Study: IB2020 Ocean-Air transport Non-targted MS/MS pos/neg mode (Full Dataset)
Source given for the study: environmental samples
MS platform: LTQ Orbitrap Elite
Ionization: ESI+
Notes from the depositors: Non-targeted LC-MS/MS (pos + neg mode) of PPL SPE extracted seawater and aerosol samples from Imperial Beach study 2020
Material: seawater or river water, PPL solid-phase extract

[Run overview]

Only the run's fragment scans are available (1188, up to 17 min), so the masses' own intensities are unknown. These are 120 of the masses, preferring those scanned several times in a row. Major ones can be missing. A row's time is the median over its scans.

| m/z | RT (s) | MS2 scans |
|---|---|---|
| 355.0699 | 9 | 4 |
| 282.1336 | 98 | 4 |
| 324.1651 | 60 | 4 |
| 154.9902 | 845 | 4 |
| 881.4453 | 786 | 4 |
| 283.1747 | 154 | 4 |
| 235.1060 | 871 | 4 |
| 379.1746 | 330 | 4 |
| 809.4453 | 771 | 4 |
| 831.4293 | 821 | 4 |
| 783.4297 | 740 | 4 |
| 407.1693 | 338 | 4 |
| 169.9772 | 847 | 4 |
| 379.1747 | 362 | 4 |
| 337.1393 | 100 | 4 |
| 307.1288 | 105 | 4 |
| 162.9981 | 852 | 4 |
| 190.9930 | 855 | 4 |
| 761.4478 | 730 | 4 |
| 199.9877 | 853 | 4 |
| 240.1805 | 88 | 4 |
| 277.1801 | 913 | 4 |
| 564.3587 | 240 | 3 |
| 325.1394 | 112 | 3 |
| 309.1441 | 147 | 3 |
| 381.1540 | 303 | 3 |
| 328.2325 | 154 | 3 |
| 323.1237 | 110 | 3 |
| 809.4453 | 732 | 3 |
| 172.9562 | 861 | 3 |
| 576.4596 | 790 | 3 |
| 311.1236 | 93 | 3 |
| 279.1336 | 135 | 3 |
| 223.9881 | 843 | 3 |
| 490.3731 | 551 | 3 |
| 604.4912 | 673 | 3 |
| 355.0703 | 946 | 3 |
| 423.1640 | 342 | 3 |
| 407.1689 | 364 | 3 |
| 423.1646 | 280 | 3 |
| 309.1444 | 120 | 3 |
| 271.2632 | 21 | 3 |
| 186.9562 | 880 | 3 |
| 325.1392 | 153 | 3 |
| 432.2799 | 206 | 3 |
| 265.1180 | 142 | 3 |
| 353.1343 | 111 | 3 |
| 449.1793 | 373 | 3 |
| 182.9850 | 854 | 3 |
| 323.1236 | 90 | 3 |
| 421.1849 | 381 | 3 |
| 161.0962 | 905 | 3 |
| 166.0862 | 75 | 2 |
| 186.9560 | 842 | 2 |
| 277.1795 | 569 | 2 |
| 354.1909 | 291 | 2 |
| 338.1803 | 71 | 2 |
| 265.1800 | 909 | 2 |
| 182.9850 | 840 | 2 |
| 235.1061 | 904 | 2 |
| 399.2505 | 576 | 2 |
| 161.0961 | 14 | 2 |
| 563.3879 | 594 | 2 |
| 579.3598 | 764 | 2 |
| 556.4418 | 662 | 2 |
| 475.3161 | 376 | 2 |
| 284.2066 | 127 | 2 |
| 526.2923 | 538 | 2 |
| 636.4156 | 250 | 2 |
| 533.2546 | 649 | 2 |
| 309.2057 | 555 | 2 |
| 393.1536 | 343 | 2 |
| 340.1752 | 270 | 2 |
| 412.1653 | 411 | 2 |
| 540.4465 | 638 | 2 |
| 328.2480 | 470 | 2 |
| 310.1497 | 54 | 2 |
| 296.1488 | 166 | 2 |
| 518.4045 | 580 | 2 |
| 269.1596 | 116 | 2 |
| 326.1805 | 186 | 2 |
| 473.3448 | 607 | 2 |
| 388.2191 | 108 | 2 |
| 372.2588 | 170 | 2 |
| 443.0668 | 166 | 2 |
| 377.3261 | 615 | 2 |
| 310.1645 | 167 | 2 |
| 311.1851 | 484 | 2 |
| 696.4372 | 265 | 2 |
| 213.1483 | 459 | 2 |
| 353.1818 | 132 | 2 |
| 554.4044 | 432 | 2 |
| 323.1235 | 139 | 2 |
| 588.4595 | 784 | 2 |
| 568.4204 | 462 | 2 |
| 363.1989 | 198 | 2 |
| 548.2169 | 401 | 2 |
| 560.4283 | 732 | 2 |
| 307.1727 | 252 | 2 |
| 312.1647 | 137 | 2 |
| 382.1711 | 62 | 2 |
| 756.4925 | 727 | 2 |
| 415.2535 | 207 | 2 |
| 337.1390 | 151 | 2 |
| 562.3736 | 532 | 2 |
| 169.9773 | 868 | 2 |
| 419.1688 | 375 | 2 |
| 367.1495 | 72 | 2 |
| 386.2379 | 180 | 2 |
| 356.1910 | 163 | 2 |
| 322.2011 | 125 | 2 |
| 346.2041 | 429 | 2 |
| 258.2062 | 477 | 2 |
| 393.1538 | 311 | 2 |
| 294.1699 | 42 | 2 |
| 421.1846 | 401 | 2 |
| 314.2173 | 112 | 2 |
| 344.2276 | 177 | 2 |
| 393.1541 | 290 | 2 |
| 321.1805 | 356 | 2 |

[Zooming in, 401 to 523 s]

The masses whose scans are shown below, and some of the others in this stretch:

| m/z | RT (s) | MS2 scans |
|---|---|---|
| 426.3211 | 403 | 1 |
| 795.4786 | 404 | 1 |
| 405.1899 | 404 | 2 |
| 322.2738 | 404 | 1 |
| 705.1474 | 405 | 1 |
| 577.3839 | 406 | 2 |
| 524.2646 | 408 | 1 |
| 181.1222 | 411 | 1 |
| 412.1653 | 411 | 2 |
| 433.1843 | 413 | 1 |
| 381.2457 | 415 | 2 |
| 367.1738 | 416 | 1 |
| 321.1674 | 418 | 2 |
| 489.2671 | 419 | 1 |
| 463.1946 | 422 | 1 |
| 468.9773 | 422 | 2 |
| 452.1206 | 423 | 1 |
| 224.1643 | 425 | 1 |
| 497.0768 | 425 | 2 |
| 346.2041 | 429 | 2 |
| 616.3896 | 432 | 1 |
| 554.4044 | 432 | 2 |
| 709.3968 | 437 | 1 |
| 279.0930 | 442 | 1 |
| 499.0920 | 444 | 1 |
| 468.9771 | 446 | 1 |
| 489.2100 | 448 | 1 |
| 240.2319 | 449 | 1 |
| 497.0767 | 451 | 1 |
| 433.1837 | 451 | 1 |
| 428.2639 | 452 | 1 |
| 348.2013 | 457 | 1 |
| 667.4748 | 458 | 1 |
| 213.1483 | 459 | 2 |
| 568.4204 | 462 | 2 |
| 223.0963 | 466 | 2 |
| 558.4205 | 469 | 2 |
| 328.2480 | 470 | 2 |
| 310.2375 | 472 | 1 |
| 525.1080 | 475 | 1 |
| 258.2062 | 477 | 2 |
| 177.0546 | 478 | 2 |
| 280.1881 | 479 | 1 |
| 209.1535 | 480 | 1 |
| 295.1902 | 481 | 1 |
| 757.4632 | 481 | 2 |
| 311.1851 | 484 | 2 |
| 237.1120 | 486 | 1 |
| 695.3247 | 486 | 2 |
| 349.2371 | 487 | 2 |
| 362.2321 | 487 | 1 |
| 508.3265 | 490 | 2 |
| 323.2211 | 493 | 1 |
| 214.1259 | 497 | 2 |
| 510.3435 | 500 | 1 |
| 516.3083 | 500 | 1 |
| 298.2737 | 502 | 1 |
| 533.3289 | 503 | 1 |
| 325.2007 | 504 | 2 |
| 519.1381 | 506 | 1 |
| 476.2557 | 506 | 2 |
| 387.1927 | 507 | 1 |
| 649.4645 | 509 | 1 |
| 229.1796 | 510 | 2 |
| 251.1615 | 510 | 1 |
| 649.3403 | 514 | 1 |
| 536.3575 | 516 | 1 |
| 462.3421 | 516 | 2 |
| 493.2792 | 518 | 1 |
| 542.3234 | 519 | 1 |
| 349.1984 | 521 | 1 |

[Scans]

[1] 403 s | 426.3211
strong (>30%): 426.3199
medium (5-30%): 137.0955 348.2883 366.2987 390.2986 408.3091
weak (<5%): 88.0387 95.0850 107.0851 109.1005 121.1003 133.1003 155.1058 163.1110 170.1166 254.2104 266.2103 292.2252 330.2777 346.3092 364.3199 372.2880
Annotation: Ion C24H44NO5+, likely [M+H]+ of C24H43NO5; structure open. Estimated probability 0.75.
Annotated peaks: 426.3199 = C24H44NO5+ precursor | 408.3091 = C24H42NO4+ (H2O lost) | 390.2986 = C24H40NO3+ (2 H2O lost) | 372.2880 = C24H38NO2+ (3 H2O lost) | 366.2987 = C22H40NO3+ (C2H4O2 lost) | 364.3199 = C23H42NO2+ (CH2O3 lost) | 348.2883 = C22H38NO2+ (C2H6O3 lost) | 346.3092 = C23H40NO+ (CH4O4 lost) | 330.2777 = C22H36NO+ | 292.2252 = C18H30NO2+ (C6H14O3 lost) | 266.2103 = C16H28NO2+ (C8H16O3 lost) | 254.2104 = C15H28NO2+ (C9H16O3 lost) | 170.1166 = C9H16NO2+ | 163.1110 = C11H15O+ | 155.1058 = C9H15O2+ | 137.0955 = C9H13O+ | 133.1003 = C10H13+ | 121.1003 = C9H13+ | 109.1005 = C8H13+ | 107.0851 = C8H11+ | 95.0850 = C7H11+ | 88.0387 = C3H6NO2+

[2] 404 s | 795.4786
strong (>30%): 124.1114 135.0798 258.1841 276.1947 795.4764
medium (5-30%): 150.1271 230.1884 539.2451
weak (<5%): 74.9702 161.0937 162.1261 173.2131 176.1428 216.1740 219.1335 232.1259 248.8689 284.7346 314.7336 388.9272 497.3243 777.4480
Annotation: Small ions: 150.1271 C10H16N+, 135.0798 C9H11O+, 124.1114 C8H14N+.

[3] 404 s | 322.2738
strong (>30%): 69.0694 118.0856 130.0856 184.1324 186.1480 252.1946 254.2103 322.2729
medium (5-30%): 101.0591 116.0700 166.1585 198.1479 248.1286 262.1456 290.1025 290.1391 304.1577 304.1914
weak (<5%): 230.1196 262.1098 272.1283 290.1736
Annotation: Composition C20H36NO2+; not identified further. Estimated probability 1.00.
Annotated peaks: 322.2729 = C20H36NO2+ precursor | 254.2103 = C15H28NO2+ (C5H8 lost) | 252.1946 = C15H26NO2+ (C5H10 lost) | 198.1479 = C11H20NO2+ (C9H16 lost) | 186.1480 = C10H20NO2+ (C10H16 lost) | 184.1324 = C10H18NO2+ (C10H18 lost) | 166.1585 = C11H20N+ (C9H16O2 lost) | 130.0856 = C6H12NO2+ (C14H24 lost) | 118.0856 = C5H12NO2+ | 116.0700 = C5H10NO2+ | 101.0591 = C5H9O2+ | 69.0694 = C5H9+

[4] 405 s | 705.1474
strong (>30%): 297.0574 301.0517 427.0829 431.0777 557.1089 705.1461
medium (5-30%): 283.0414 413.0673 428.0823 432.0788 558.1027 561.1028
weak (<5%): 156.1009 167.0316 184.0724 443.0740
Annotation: Tentative composition C26H34NaO21+. Estimated probability 0.66.
Annotated peaks: 705.1461 = C26H34NaO21+ precursor | 561.1028 = C20H26NaO17+ (C6H8O4 lost) | 557.1089 = C21H26NaO16+ (C5H8O5 lost) | 431.0777 = C15H20NaO13+ | 427.0829 = C16H20NaO12+ | 413.0673 = C15H18NaO12+ | 301.0517 = C10H14NaO9+ | 297.0574 = C11H14NaO8+ | 283.0414 = C10H12NaO8+

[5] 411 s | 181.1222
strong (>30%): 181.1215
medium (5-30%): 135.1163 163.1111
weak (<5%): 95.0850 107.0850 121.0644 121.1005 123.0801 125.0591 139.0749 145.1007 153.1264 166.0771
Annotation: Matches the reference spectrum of Dihydroactinidiolide. Formula C11H16O2, ion [M+H]+, structure C1CC(C)(C)C2=CC(=O)OC2(C)C1.
Annotated peaks: 181.1215 = C11H17O2+ precursor | 163.1111 = C11H15O+ (H2O lost) | 153.1264 = C10H17O+ (CO lost) | 145.1007 = C11H13+ (2 H2O lost) | 139.0749 = C8H11O2+ (C3H6 lost) | 135.1163 = C10H15+ (CH2O2 lost) | 125.0591 = C7H9O2+ (C4H8 lost) | 123.0801 = C8H11O+ (C3H6O lost) | 121.1005 = C9H13+ (C2H4O2 lost) | 107.0850 = C8H11+ (C3H6O2 lost) | 95.0850 = C7H11+ (C4H6O2 lost)

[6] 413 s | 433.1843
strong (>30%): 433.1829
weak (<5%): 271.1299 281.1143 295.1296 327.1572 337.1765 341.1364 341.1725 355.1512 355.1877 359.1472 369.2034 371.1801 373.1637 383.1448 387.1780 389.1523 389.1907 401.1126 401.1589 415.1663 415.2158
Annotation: Tentative composition C21H30NaO8+. Another ion of the same compound would help confirm this. Estimated probability 0.60.
Annotated peaks: 433.1829 = C21H30NaO8+ precursor | 389.1907 = C20H30NaO6+ (CO2 lost) | 373.1637 = C21H25O6+ | 371.1801 = C20H28NaO5+ (CH2O3 lost) | 359.1472 = C20H23O6+ | 355.1877 = C20H28NaO4+ (CH2O4 lost) | 355.1512 = C19H24NaO5+ (C2H6O3 lost) | 341.1725 = C21H25O4+ | 341.1364 = C20H21O5+ | 337.1765 = C20H26NaO3+ (CH4O5 lost) | 327.1572 = C20H23O4+ | 295.1296 = C17H20NaO3+ (C4H10O5 lost) | 281.1143 = C16H18NaO3+ (C5H12O5 lost) | 271.1299 = C15H20NaO3+ (C6H10O5 lost)

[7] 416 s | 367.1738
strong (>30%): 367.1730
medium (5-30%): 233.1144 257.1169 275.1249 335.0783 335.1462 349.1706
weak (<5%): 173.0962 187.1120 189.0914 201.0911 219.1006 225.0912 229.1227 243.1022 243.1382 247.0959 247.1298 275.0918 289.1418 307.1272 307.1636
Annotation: Tentative composition C19H27O7+. This scan alone may not settle the call.

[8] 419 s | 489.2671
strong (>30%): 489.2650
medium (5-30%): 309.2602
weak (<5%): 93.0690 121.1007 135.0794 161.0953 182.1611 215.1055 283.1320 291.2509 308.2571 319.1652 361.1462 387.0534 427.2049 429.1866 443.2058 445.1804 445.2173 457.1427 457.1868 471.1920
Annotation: Composition C22H42NaO10+; not identified further. Another ion of the same compound would help confirm this.

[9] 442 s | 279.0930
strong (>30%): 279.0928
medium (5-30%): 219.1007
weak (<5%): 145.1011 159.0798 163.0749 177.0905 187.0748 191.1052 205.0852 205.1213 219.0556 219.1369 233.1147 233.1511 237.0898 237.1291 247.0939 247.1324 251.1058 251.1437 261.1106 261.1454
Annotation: Unknown.

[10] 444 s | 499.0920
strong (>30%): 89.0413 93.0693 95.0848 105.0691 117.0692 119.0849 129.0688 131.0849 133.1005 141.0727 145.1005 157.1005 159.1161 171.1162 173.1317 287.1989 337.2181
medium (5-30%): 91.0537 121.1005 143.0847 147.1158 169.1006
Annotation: Small ions: 173.1317 C13H17+, 171.1162 C13H15+, 169.1006 C13H13+, 159.1161 C12H15+, 157.1005 C12H13+, 147.1158 C11H15+, 145.1005 C11H13+, 143.0847 C11H11+, 133.1005 C10H13+, 131.0849 C10H11+, 121.1005 C9H13+, 119.0849 C9H11+, 117.0692 C9H9+, 105.0691 C8H9+, 95.0848 C7H11+, 93.0693 C7H9+, 91.0537 C7H7+. Possible markers: 91.0537 (benzyl or tropylium).

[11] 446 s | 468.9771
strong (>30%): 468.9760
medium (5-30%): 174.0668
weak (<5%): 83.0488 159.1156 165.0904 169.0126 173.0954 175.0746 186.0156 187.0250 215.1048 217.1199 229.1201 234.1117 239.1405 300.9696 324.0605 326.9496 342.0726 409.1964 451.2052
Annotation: Small ions: 165.0904 C10H13O2+, 159.1156 C12H15+, 83.0488 C5H7O+.

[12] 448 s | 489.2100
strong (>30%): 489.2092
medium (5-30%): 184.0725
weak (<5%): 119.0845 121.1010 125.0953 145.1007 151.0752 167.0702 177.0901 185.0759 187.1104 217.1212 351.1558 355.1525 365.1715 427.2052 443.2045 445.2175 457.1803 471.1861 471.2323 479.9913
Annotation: Precursor loses CO2 to 445.2175. Small ions: 151.0752 C9H11O2+, 145.1007 C11H13+, 125.0953 C8H13O+, 121.1010 C9H13+, 119.0845 C9H11+.

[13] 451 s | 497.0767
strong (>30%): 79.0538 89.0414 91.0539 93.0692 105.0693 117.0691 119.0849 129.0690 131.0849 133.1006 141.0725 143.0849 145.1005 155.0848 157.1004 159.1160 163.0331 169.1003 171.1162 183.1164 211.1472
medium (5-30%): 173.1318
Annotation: Small ions: 173.1318 C13H17+, 171.1162 C13H15+, 169.1003 C13H13+, 159.1160 C12H15+, 157.1004 C12H13+, 155.0848 C12H11+, 145.1005 C11H13+, 143.0849 C11H11+, 133.1006 C10H13+, 131.0849 C10H11+, 129.0690 C10H9+, 119.0849 C9H11+, 117.0691 C9H9+, 105.0693 C8H9+, 93.0692 C7H9+, 91.0539 C7H7+, 79.0538 C6H7+. Possible markers: 91.0539 (benzyl or tropylium).

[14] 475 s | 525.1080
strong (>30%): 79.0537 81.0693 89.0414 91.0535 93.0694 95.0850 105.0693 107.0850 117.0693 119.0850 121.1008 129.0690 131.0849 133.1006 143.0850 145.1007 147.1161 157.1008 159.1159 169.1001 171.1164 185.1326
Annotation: Small ions: 171.1164 C13H15+, 169.1001 C13H13+, 159.1159 C12H15+, 157.1008 C12H13+, 147.1161 C11H15+, 145.1007 C11H13+, 143.0850 C11H11+, 133.1006 C10H13+, 131.0849 C10H11+, 129.0690 C10H9+, 121.1008 C9H13+, 119.0850 C9H11+, 117.0693 C9H9+, 107.0850 C8H11+, 105.0693 C8H9+, 95.0850 C7H11+, 93.0694 C7H9+, 91.0535 C7H7+, 81.0693 C6H9+, 79.0537 C6H7+. Possible markers: 91.0535 (benzyl or tropylium).

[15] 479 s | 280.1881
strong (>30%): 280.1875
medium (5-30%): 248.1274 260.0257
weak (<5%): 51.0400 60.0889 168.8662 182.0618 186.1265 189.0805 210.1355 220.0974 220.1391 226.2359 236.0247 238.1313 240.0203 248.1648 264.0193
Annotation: Composition C14H27NNaO3+; not identified further. Another ion of the same compound would help confirm this.

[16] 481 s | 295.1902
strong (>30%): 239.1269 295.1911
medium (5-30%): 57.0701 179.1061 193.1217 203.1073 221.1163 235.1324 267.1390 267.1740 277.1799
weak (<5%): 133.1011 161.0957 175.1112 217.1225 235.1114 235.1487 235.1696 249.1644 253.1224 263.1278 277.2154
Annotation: Precursor loses C4H8 to 239.1269. Small ions: 133.1011 C10H13+, 57.0701 C4H9+.

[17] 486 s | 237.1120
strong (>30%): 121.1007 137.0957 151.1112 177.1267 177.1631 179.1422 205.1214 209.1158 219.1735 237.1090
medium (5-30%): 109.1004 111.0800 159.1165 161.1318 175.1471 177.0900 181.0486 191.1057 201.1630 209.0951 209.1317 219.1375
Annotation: Composition C13H17O4+; not identified further. Estimated probability 0.99.
Annotated peaks: 237.1090 = C13H17O4+ precursor | 209.1158 = C12H17O3+ (CO lost) | 191.1057 = C12H15O2+ (CH2O2 lost) | 181.0486 = C9H9O4+ (C4H8 lost) | 177.0900 = C11H13O2+ (C2H4O2 lost) | 159.1165 = C12H15+ (CH2O4 lost) | 151.1112 = C10H15O+ (C3H2O3 lost) | 137.0957 = C9H13O+ (C4H4O3 lost) | 121.1007 = C9H13+ (C4H4O4 lost) | 111.0800 = C7H11O+ (C6H6O3 lost) | 109.1004 = C8H13+ (C5H4O4 lost)

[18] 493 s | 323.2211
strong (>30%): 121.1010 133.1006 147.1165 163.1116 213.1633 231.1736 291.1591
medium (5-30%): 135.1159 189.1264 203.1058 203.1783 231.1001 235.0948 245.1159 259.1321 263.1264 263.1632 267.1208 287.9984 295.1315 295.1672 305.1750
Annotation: Tentative composition C19H31O4+. Estimated probability 0.74.
Annotated peaks: 263.1632 = C16H23O3+ (C3H8O lost) | 231.1736 = C16H23O+ (C3H8O3 lost) | 213.1633 = C16H21+ | 203.1783 = C15H23+ (C4H8O4 lost) | 189.1264 = C13H17O+ (C6H14O3 lost) | 163.1116 = C11H15O+ (C8H16O3 lost) | 147.1165 = C11H15+ (C8H16O4 lost) | 135.1159 = C10H15+ (C9H16O4 lost) | 133.1006 = C10H13+ (C9H18O4 lost) | 121.1010 = C9H13+

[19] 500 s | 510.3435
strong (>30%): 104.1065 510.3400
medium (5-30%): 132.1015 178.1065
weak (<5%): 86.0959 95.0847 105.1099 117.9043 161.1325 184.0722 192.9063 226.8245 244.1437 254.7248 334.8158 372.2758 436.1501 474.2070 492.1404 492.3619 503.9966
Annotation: [M+H]+ of C28H47NO7; probably LDGCC 18:4, CCC=CCC=CCC=CCC=CCCCCC(=O)OCC(O)COC(OCC[N+](C)(C)C)C(=O)[O-] or a near isomer. Estimated probability 0.76.
Annotated peaks: 510.3400 = C28H48NO7+ precursor | 178.1065 = C7H16NO4+ | 132.1015 = C6H14NO2+ | 104.1065 = C5H14NO+

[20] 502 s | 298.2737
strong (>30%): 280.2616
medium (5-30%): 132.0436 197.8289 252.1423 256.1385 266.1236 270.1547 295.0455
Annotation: Composition C18H36NO2+; not identified further.

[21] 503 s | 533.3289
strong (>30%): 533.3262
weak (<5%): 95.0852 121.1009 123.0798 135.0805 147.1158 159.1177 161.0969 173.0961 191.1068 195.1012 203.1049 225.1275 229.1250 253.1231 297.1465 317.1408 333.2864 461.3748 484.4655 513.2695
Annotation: Tentative composition C25H50NaO10+. Another ion of the same compound would help confirm this.

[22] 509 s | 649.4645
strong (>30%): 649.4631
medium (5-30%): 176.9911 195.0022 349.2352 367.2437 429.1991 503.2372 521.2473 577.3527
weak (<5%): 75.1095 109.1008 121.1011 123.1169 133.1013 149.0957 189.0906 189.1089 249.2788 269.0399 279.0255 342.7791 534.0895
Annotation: Small ions: 149.0957 C10H13O+, 121.1011 C9H13+, 109.1008 C8H13+.

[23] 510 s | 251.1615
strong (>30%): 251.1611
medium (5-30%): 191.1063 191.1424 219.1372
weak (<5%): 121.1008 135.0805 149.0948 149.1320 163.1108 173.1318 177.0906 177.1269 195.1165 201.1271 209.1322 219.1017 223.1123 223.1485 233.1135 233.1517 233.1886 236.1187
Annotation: Composition C13H24NaO3+; not identified further. Another ion of the same compound would help confirm this.

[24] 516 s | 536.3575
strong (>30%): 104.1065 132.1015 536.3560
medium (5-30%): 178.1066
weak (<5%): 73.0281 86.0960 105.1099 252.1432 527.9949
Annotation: Tentative composition C30H50NO7+. This scan alone may not settle the call. Estimated probability 0.89.
Annotated peaks: 536.3560 = C30H50NO7+ precursor | 178.1066 = C7H16NO4+ | 132.1015 = C6H14NO2+ | 104.1065 = C5H14NO+

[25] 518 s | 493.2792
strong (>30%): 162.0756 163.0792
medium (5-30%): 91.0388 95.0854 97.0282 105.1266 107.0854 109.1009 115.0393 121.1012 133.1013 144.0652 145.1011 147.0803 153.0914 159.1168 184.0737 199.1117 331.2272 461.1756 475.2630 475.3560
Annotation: Composition C27H41O8+; not identified further.

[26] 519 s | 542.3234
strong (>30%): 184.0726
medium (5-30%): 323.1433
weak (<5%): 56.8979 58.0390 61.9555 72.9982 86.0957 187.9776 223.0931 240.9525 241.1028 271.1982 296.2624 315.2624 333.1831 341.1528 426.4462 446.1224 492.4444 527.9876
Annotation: Ion C28H49NO7P+, likely [M+H]+ of C28H48NO7P; structure open. Estimated probability 0.72. Class: Glycerophospholipids.
Annotated peaks: 184.0726 = C5H15NO4P+

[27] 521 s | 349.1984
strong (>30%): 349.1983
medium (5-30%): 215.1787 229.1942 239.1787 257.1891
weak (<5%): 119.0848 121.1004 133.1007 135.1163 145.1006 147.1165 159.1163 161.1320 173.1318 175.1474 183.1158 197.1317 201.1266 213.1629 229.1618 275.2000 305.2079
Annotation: Tentative composition C18H30NaO5+. This scan alone may not settle the call. Estimated probability 0.72.
Annotated peaks: 349.1983 = C18H30NaO5+ precursor | 305.2079 = C17H30NaO3+ (CO2 lost) | 275.2000 = C18H27O2+ | 257.1891 = C18H25O+ | 229.1942 = C17H25+ | 215.1787 = C16H23+ | 213.1629 = C16H21+ | 197.1317 = C15H17+ | 183.1158 = C14H15+ | 175.1474 = C13H19+ (C5H11NaO5 lost) | 173.1318 = C13H17+ | 161.1320 = C12H17+ (C6H13NaO5 lost) | 159.1163 = C12H15+ | 147.1165 = C11H15+ | 145.1006 = C11H13+ | 135.1163 = C10H15+ | 133.1007 = C10H13+ | 121.1004 = C9H13+ | 119.0848 = C9H11+

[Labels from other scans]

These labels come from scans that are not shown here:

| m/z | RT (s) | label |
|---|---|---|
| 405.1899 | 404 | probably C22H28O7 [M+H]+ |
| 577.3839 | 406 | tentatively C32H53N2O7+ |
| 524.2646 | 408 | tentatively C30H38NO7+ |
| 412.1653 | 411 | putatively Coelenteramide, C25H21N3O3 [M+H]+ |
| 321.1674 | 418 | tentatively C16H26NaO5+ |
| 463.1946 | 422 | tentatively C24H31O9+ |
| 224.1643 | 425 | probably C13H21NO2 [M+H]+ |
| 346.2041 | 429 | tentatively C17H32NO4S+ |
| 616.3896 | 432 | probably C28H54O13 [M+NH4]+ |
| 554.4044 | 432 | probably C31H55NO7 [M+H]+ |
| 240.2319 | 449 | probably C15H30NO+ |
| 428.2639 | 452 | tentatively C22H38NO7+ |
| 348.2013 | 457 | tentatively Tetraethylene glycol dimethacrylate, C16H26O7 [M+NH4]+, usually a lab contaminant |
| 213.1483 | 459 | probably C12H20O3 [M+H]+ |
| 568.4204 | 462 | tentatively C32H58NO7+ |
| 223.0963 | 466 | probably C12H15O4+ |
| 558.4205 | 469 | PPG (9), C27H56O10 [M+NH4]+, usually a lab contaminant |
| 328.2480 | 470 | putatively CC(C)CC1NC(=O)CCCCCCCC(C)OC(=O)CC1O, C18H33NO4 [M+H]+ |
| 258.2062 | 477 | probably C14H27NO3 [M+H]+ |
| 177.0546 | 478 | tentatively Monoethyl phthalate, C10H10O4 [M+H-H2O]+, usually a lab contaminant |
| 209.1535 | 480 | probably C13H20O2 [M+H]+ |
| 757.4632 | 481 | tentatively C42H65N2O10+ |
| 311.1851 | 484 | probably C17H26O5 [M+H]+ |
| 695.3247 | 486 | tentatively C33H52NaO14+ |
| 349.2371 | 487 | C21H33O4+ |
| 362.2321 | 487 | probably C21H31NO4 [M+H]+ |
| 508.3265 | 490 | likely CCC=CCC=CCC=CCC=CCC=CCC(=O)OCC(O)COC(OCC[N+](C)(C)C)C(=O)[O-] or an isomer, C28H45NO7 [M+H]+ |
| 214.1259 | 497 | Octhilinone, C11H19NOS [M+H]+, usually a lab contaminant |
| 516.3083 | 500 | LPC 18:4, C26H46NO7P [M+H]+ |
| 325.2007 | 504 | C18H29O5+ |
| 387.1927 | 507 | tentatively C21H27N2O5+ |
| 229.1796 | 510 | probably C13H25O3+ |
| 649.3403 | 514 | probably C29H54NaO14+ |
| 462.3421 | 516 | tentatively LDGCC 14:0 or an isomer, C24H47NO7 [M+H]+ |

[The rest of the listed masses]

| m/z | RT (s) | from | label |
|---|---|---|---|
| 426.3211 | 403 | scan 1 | probably C24H43NO5 [M+H]+ |
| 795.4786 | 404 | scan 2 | not assigned |
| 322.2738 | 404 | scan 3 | C20H36NO2+ |
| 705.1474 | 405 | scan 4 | tentatively C26H34NaO21+ |
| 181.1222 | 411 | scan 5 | putatively Dihydroactinidiolide, C11H16O2 [M+H]+ |
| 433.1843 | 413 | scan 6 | tentatively C21H30NaO8+ |
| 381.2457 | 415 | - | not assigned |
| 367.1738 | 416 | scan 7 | tentatively C19H27O7+ |
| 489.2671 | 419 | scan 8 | probably C22H42NaO10+ |
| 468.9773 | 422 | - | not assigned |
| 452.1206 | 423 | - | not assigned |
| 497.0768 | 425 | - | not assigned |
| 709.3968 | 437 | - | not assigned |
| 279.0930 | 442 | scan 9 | not assigned |
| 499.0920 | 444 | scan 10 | not assigned |
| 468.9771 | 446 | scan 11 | not assigned |
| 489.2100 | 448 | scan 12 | not assigned |
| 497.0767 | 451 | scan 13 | not assigned |
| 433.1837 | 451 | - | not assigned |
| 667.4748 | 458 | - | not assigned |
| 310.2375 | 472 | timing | probably [M+H-H2O]+ of the molecule that gives 328.2480 (putatively CC(C)CC1NC(=O)CCCCCCCC(C)OC(=O)CC1O) |
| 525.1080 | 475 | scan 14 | not assigned |
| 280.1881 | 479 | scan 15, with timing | probably [M+Na]+ of the molecule that gives 258.2062 (C14H27NO3) |
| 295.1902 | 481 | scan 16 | not assigned |
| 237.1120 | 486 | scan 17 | C13H17O4+ |
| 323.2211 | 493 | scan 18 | tentatively C19H31O4+ |
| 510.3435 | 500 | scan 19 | likely LDGCC 18:4 or an isomer, C28H47NO7 [M+H]+ |
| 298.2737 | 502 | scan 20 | probably C18H36NO2+ |
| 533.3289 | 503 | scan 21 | tentatively C25H50NaO10+ |
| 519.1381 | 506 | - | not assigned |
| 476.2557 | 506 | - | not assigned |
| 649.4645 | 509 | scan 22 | not assigned |
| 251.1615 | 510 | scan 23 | probably C13H24NaO3+ |
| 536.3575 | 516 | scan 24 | tentatively C30H50NO7+ |
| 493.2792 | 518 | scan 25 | probably C27H41O8+ |
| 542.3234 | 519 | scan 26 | probably C28H48NO7P [M+H]+ |
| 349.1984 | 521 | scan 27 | tentatively C18H30NaO5+ |

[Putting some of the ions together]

- At 470 s, 2 masses probably come from one molecule, putatively CC(C)CC1NC(=O)CCCCCCCC(C)OC(=O)CC1O (C18H33NO4): 328.2480 [M+H]+ and 310.2375 [M+H-H2O]+.
- At 477 s, 2 masses probably come from one molecule, C14H27NO3: 258.2062 [M+H]+ and 280.1881 [M+Na]+.